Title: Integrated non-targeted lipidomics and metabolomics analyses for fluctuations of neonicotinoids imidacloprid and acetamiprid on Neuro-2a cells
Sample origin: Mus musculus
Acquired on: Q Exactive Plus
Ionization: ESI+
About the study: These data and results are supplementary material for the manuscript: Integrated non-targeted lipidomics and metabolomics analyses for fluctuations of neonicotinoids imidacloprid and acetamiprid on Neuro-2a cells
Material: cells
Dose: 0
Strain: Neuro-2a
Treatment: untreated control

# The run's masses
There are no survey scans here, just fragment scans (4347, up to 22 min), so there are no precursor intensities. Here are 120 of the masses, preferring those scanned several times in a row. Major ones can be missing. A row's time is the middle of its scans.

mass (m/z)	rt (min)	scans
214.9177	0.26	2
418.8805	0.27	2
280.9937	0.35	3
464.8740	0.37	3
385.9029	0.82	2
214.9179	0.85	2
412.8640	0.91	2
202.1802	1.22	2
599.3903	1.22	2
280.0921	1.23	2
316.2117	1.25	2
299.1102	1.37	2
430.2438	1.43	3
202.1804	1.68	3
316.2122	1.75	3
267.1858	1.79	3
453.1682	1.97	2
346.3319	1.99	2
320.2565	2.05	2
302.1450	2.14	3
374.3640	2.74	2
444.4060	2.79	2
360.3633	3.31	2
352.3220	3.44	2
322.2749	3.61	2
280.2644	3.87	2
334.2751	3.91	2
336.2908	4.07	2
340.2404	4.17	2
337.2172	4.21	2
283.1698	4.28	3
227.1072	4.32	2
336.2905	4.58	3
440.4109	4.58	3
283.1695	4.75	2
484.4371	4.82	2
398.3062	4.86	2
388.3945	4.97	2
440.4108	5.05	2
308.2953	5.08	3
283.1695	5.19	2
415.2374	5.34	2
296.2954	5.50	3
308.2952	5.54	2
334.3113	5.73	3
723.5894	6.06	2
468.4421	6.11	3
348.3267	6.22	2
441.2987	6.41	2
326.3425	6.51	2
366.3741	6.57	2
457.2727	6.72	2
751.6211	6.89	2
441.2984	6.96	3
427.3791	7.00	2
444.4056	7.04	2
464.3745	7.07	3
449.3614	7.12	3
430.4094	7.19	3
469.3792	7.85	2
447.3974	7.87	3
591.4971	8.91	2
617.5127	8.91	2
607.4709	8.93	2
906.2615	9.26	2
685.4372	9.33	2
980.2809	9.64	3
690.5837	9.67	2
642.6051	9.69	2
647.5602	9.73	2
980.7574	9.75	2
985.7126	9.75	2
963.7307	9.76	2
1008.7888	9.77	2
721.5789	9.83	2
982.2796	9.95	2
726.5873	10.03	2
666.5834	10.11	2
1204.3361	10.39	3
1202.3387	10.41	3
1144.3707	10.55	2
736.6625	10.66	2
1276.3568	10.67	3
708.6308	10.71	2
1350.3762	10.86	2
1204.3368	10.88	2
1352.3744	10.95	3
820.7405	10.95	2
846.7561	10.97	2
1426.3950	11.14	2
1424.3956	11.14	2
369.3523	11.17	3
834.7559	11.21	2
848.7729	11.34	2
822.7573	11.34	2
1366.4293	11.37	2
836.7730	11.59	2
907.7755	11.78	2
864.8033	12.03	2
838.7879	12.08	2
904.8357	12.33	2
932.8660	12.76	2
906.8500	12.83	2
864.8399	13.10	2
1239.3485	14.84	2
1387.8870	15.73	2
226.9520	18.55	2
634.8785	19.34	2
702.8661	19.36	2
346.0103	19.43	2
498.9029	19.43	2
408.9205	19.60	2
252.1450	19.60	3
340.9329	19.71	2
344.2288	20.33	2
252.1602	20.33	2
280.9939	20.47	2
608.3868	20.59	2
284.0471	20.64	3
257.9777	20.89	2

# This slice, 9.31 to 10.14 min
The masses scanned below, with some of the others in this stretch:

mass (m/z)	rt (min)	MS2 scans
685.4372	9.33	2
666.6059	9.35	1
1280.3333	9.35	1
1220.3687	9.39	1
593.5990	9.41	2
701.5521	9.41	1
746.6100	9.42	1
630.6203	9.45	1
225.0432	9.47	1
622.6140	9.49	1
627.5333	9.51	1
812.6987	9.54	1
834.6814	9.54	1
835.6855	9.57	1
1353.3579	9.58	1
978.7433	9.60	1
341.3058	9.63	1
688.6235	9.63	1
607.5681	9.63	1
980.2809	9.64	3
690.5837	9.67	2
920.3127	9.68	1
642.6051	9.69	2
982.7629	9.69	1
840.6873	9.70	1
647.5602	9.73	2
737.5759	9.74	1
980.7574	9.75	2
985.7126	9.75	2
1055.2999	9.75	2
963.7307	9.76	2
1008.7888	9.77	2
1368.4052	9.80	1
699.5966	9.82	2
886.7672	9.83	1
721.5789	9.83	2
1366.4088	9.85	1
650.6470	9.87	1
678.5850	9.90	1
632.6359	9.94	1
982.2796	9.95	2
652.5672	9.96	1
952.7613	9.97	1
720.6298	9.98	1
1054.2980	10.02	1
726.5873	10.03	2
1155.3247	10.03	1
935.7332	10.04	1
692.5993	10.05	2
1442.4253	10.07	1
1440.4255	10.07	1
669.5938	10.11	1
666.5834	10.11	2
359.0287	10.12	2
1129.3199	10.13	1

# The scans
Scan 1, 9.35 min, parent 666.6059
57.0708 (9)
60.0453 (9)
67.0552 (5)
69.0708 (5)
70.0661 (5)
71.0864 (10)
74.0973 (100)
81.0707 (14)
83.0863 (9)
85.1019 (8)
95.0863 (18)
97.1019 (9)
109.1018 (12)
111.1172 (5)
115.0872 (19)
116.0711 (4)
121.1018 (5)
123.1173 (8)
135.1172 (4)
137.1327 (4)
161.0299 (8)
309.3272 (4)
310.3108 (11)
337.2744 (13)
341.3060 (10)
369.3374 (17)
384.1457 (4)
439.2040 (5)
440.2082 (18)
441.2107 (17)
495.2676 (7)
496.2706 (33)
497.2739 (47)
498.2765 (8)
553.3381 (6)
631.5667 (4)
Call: Ion formula C41H80NO5+; adduct and structure open.
Peak formulas, by exact mass:
- 57.0708: C4H9+
- 67.0552: C5H7+
- 69.0708: C5H9+
- 71.0864: C5H11+
- 81.0707: C6H9+
- 83.0863: C6H11+
- 85.1019: C6H13+
- 95.0863: C7H11+
- 97.1019: C7H13+
- 109.1018: C8H13+
- 111.1172: C8H15+
- 121.1018: C9H13+
- 135.1172: C10H15+
- 310.3108: C20H40NO+
- 337.2744: C21H37O3+
- 341.3060: C21H41O3+
- 369.3374: C23H45O3+

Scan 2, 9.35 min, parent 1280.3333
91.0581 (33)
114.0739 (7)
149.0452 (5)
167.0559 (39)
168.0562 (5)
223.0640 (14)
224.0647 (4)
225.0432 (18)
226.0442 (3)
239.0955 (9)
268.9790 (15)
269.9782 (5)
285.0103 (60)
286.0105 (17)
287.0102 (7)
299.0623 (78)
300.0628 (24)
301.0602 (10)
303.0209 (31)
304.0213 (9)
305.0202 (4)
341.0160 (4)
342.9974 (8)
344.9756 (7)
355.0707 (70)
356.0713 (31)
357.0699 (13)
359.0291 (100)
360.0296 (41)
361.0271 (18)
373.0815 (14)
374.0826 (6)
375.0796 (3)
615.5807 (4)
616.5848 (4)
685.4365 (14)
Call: Likely siloxane background ion.

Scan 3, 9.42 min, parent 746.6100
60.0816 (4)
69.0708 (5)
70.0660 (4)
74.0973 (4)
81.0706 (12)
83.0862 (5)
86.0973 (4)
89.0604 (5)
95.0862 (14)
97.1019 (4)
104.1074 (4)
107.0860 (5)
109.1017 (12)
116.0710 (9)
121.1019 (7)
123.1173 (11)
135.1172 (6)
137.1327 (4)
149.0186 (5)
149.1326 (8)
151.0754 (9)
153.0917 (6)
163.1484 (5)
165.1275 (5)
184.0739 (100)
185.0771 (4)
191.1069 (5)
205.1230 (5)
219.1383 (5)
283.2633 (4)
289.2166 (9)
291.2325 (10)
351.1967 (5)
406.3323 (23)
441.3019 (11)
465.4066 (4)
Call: ether phosphatidylcholine; PC O-34:1; C42H84NO7P; [M+H]+.
Peak formulas, by exact mass:
- 69.0708: C5H9+
- 74.0973: C4H12N+
- 81.0706: C6H9+
- 83.0862: C6H11+
- 95.0862: C7H11+
- 97.1019: C7H13+
- 107.0860: C8H11+
- 109.1017: C8H13+
- 116.0710: C5H10NO2+
- 121.1019: C9H13+
- 135.1172: C10H15+
- 137.1327: C10H17+
- 149.1326: C11H17+
- 151.0754: C9H11O2+
- 153.0917: C9H13O2+
- 163.1484: C12H19+
- 165.1275: C11H17O+
- 184.0739: C5H15NO4P+
- 191.1069: C12H15O2+
- 205.1230: C13H17O2+
- 219.1383: C14H19O2+
- 289.2166: C19H29O2+
- 291.2325: C19H31O2+
- 406.3323: C25H44NO3+

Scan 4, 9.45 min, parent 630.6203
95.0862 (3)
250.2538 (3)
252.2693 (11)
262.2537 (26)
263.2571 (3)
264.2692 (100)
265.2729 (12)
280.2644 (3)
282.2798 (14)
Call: Lipid: Cer 18:1;O2/24:1 (C42H81NO3, [M+H-H2O]+). Double-bond positions are not determined.
Peak formulas, by exact mass:
- 252.2693: C17H34N+
- 262.2537: C18H32N+
- 264.2692: C18H34N+
- 282.2798: C18H36NO+

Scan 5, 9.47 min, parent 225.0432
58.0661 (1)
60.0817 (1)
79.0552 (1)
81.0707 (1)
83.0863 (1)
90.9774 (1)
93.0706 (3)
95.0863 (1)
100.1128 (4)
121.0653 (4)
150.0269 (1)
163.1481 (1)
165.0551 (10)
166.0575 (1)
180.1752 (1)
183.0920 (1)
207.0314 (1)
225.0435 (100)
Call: Small ions: 121.0653 C8H9O+, 93.0706 C7H9+, 83.0863 C6H11+, 81.0707 C6H9+, 79.0552 C6H7+. No confident formula. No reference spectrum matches.

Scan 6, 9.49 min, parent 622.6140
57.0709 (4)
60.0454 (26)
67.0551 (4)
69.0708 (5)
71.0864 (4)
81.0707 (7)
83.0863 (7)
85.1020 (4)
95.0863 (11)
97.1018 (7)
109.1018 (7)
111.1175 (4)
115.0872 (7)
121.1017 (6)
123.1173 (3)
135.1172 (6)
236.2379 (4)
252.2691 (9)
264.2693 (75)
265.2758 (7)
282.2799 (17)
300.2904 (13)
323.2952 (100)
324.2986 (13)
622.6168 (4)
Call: Fragments are those of a ceramide. Mass fits Cer 18:1;O2/22:0, C40H79NO3, as [M+H]+.
Peak formulas, by exact mass:
- 60.0454: C2H6NO+
- 69.0708: C5H9+
- 81.0707: C6H9+
- 83.0863: C6H11+
- 95.0863: C7H11+
- 97.1018: C7H13+
- 109.1018: C8H13+
- 111.1175: C8H15+
- 121.1017: C9H13+
- 135.1172: C10H15+
- 252.2691: C17H34N+
- 264.2693: C18H34N+
- 282.2799: C18H36NO+
- 300.2904: C18H38NO2+
- 323.2952: C21H39O2+
- 622.6168: C40H80NO3+ precursor

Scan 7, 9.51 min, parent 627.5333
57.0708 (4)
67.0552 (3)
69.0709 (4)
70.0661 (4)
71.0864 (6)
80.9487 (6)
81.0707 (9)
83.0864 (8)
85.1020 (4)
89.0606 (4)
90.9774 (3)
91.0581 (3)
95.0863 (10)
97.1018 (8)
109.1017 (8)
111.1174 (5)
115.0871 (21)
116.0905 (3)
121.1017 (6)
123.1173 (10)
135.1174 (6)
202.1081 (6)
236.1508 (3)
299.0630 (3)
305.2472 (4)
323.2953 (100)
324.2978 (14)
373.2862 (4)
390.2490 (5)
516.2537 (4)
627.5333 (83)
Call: Ion C39H72NaO4+, likely [M+Na]+ of C39H72O4; structure open.
Peak formulas, by exact mass:
- 71.0864: C5H11+
- 81.0707: C6H9+
- 83.0864: C6H11+
- 95.0863: C7H11+
- 97.1018: C7H13+
- 109.1017: C8H13+
- 111.1174: C8H15+
- 121.1017: C9H13+
- 135.1174: C10H15+
- 305.2472: C18H34NaO2+
- 323.2953: C21H39O2+
- 627.5333: C39H72NaO4+ precursor

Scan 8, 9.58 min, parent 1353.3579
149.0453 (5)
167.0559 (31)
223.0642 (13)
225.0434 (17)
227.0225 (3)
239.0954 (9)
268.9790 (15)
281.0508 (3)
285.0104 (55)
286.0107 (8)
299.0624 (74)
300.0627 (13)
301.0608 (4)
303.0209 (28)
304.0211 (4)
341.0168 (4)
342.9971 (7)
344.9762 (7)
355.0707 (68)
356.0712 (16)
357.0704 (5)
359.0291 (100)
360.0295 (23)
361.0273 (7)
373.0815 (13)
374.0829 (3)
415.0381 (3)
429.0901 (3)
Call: Likely siloxane background ion.

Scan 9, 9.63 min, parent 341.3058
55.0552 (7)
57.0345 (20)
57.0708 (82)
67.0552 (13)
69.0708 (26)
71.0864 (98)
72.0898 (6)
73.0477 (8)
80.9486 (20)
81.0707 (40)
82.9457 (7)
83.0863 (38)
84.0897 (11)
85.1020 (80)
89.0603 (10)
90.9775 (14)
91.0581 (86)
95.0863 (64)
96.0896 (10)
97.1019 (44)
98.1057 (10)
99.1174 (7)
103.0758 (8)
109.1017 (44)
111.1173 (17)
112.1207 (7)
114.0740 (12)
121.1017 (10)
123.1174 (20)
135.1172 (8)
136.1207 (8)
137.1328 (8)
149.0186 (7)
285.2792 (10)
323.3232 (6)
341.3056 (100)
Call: Ion formula C21H41O3+; adduct and structure open. Possibly formed in the source.
Peak formulas, by exact mass:
- 55.0552: C4H7+
- 57.0345: C3H5O+
- 57.0708: C4H9+
- 67.0552: C5H7+
- 69.0708: C5H9+
- 71.0864: C5H11+
- 81.0707: C6H9+
- 83.0863: C6H11+
- 85.1020: C6H13+
- 95.0863: C7H11+
- 97.1019: C7H13+
- 99.1174: C7H15+
- 103.0758: C5H11O2+
- 109.1017: C8H13+
- 111.1173: C8H15+
- 121.1017: C9H13+
- 135.1172: C10H15+
- 137.1328: C10H17+
- 285.2792: C18H37O2+ (C3H4O lost)
- 341.3056: C21H41O3+ precursor

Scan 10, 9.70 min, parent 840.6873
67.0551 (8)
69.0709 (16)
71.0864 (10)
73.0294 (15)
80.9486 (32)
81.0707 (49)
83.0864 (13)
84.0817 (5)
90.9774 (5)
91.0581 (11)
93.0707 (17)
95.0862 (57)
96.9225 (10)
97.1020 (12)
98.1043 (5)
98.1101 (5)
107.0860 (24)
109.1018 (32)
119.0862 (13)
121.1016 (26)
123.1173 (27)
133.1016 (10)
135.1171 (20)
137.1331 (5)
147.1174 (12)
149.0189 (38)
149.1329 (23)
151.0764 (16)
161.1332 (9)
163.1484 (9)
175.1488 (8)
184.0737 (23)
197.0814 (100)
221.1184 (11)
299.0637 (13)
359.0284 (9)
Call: Small ions: 163.1484 C12H19+, 161.1332 C12H17+, 149.1329 C11H17+, 147.1174 C11H15+, 137.1331 C10H17+, 135.1171 C10H15+, 133.1016 C10H13+, 121.1016 C9H13+, 119.0862 C9H11+, 109.1018 C8H13+, 107.0860 C8H11+, 97.1020 C7H13+, 95.0862 C7H11+, 93.0707 C7H9+, 83.0864 C6H11+, 81.0707 C6H9+, 73.0294 C3H5O2+, 71.0864 C5H11+, 69.0709 C5H9+, 67.0551 C5H7+. No confident formula. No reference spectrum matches.

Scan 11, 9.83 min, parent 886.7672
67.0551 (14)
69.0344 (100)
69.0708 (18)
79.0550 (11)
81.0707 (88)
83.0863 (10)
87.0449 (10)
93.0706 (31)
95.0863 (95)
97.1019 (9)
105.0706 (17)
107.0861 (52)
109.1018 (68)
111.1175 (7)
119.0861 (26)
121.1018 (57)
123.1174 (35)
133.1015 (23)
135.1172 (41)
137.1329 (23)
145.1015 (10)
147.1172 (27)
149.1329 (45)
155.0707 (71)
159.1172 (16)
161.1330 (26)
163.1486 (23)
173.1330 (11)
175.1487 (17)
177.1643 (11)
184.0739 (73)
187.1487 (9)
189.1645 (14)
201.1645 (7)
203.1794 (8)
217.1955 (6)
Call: Lipid: PC O-44:1 (C52H104NO7P, [M+H]+).
Peak formulas, by exact mass:
- 67.0551: C5H7+
- 69.0344: C4H5O+
- 69.0708: C5H9+
- 79.0550: C6H7+
- 81.0707: C6H9+
- 83.0863: C6H11+
- 87.0449: C4H7O2+
- 93.0706: C7H9+
- 95.0863: C7H11+
- 97.1019: C7H13+
- 105.0706: C8H9+
- 107.0861: C8H11+
- 109.1018: C8H13+
- 111.1175: C8H15+
- 119.0861: C9H11+
- 121.1018: C9H13+
- 133.1015: C10H13+
- 135.1172: C10H15+
- 137.1329: C10H17+
- 145.1015: C11H13+
- 147.1172: C11H15+
- 149.1329: C11H17+
- 155.0707: C8H11O3+
- 159.1172: C12H15+
- 161.1330: C12H17+
- 163.1486: C12H19+
- 173.1330: C13H17+
- 175.1487: C13H19+
- 177.1643: C13H21+
- 184.0739: C5H15NO4P+
- 187.1487: C14H19+
- 189.1645: C14H21+
- 201.1645: C15H21+
- 217.1955: C16H25+

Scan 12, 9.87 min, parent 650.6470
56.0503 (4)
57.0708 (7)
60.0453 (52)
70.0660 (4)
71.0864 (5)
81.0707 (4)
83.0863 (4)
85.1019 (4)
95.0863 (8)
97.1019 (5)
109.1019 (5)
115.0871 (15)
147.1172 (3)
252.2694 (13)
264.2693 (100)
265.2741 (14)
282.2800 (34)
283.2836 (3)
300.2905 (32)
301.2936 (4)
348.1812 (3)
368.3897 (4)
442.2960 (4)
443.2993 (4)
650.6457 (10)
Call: ceramide; Cer 18:1;O2/24:0; C42H83NO3; [M+H]+.
Peak formulas, by exact mass:
- 57.0708: C4H9+
- 60.0453: C2H6NO+
- 71.0864: C5H11+
- 81.0707: C6H9+
- 83.0863: C6H11+
- 85.1019: C6H13+
- 95.0863: C7H11+
- 97.1019: C7H13+
- 109.1019: C8H13+
- 252.2694: C17H34N+
- 264.2693: C18H34N+
- 282.2800: C18H36NO+
- 300.2905: C18H38NO2+
- 650.6457: C42H84NO3+ precursor

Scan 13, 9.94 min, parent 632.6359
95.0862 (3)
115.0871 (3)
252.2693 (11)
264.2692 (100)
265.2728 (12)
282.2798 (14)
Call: Elutes with scan 12, and the two masses fit one molecule, C42H83NO3, as [M+H]+ there and [M+H-H2O]+ here. [M+H-H2O]+ of Cer 18:1;O2/24:0, C42H83NO3 (rule-based lipid annotation).
Peak formulas, by exact mass:
- 252.2693: C17H34N+
- 264.2692: C18H34N+
- 282.2798: C18H36NO+

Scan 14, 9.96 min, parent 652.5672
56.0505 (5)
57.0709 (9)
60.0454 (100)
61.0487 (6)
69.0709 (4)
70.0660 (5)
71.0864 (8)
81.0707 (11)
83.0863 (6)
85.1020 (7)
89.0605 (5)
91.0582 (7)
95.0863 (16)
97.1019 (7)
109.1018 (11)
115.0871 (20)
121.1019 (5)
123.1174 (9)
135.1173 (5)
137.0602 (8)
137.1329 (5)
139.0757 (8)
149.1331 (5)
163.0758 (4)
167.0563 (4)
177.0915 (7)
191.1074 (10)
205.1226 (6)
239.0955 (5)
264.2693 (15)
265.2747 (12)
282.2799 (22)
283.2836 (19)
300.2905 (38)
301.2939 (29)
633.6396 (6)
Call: Ranked ion formulas (unconfirmed): C43H74NO3+ 0.62. Assuming C43H74NO3+: fragment formulas: 300.2905 C18H38NO2+, 282.2799 C18H36NO+, 264.2693 C18H34N+, 205.1226 C13H17O2+, 191.1074 C12H15O2+, 177.0915 C11H13O2+, 163.0758 C10H11O2+, 149.1331 C11H17+, 139.0757 C8H11O2+, 137.1329 C10H17+, 137.0602 C8H9O2+, 135.1173 C10H15+, 121.1019 C9H13+, 109.1018 C8H13+, 97.1019 C7H13+, 95.0863 C7H11+, 85.1020 C6H13+, 83.0863 C6H11+, 81.0707 C6H9+, 71.0864 C5H11+, 70.0660 C4H8N+, 69.0709 C5H9+, 60.0454 C2H6NO+, 57.0709 C4H9+, 56.0505 C3H6N+. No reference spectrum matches.

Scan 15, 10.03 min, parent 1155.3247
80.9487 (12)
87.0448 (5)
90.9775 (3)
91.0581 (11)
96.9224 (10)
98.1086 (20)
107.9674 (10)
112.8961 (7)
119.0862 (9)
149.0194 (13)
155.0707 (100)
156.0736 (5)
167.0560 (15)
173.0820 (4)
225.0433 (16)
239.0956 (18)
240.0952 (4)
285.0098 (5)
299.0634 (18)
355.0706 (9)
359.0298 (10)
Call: Small ions: 119.0862 C9H11+, 87.0448 C4H7O2+. No confident formula. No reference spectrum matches.

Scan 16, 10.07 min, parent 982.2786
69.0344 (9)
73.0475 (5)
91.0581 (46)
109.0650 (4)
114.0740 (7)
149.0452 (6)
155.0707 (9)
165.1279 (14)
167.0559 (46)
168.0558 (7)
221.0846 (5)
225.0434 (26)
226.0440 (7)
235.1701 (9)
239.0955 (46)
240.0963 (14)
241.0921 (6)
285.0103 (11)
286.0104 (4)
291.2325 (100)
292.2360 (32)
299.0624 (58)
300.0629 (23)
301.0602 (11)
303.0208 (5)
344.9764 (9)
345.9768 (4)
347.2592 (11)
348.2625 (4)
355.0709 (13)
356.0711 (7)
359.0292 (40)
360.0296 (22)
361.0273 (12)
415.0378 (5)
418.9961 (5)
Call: Small ions: 168.0558 C10H6N3+, 69.0344 C4H5O+. No confident formula. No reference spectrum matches.

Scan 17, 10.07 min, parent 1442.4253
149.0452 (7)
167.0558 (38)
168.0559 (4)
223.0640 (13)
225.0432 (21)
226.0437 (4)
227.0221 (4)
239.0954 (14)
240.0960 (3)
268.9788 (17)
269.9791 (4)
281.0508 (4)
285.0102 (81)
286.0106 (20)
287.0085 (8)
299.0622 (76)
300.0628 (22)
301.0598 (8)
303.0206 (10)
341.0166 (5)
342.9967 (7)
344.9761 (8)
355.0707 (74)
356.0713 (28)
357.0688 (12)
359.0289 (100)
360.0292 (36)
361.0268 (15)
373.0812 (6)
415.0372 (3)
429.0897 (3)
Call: Likely siloxane background ion.

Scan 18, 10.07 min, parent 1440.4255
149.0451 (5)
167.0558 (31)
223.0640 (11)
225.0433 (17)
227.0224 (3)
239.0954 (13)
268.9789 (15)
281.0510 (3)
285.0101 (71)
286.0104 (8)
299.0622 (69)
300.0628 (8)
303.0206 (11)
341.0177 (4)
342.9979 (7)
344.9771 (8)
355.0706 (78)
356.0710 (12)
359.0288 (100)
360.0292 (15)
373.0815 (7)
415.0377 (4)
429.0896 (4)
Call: Likely siloxane background ion.

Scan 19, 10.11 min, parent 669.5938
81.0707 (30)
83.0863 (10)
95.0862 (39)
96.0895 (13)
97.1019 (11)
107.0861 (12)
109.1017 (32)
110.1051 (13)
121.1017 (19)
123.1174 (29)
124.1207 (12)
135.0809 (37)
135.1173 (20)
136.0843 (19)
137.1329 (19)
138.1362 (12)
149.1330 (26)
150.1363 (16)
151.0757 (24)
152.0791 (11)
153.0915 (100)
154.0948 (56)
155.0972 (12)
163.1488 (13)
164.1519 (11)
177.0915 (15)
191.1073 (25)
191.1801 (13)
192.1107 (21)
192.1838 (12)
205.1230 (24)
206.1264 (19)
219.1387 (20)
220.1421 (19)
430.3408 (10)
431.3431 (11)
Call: Small ions: 163.1488 C12H19+, 149.1330 C11H17+, 137.1329 C10H17+, 135.1173 C10H15+, 121.1017 C9H13+, 109.1017 C8H13+, 107.0861 C8H11+, 97.1019 C7H13+, 95.0862 C7H11+, 83.0863 C6H11+, 81.0707 C6H9+. No confident formula. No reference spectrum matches.

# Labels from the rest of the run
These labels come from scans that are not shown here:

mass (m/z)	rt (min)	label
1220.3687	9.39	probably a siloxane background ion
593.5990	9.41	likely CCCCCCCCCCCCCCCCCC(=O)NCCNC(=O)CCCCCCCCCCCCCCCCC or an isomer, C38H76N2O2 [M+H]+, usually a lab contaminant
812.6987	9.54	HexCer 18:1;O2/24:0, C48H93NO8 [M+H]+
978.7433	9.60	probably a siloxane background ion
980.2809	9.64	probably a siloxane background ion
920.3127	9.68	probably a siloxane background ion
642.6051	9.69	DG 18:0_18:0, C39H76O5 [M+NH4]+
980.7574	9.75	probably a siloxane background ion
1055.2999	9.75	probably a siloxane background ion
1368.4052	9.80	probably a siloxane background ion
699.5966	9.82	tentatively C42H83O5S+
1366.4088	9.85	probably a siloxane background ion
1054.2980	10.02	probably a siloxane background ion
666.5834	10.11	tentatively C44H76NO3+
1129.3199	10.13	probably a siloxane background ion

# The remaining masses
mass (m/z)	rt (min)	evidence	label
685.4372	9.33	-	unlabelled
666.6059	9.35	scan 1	C41H80NO5+
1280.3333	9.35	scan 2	probably a siloxane background ion
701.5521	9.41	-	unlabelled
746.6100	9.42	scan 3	PC O-34:1, C42H84NO7P [M+H]+
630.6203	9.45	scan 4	Cer 18:1;O2/24:1, C42H81NO3 [M+H-H2O]+
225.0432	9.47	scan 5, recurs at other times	unlabelled (perhaps background, or a peak's tail)
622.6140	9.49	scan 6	Cer 18:1;O2/22:0, C40H79NO3 [M+H]+
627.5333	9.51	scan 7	probably C39H72O4 [M+Na]+
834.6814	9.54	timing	probably [M+Na]+ of the molecule that gives 812.6987 (HexCer 18:1;O2/24:0)
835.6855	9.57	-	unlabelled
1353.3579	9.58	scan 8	probably a siloxane background ion
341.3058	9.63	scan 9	C21H41O3+
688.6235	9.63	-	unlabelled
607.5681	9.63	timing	probably [M+H-H2O]+ of the molecule that gives 642.6051 (DG 18:0_18:0)
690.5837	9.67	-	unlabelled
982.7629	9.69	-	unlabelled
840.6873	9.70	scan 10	unlabelled
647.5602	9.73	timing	probably [M+Na]+ of the molecule that gives 642.6051 (DG 18:0_18:0)
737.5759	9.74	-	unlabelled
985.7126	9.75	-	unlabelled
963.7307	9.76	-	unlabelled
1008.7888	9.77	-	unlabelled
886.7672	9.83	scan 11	PC O-44:1, C52H104NO7P [M+H]+
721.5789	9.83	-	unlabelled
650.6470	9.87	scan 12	Cer 18:1;O2/24:0, C42H83NO3 [M+H]+
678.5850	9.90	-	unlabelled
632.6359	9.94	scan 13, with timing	probably [M+H-H2O]+ of the molecule that gives 650.6470 (Cer 18:1;O2/24:0)
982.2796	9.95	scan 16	unlabelled
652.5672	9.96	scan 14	unlabelled
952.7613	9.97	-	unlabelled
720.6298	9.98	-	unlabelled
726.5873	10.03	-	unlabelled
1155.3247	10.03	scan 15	unlabelled
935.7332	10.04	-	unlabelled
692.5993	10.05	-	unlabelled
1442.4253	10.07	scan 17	probably a siloxane background ion
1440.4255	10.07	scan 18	probably a siloxane background ion
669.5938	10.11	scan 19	unlabelled
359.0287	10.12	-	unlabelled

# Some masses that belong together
- At 9.54 min, 2 masses probably come from one molecule, HexCer 18:1;O2/24:0 (C48H93NO8): 812.6987 [M+H]+ and 834.6814 [M+Na]+.
- At 9.69 min, 3 masses probably come from one molecule, DG 18:0_18:0 (C39H76O5): 642.6051 [M+NH4]+, 647.5602 [M+Na]+ and 607.5681 [M+H-H2O]+.
- At 9.87 min, 2 masses probably come from one molecule, Cer 18:1;O2/24:0 (C42H83NO3): 650.6470 [M+H]+ and 632.6359 [M+H-H2O]+.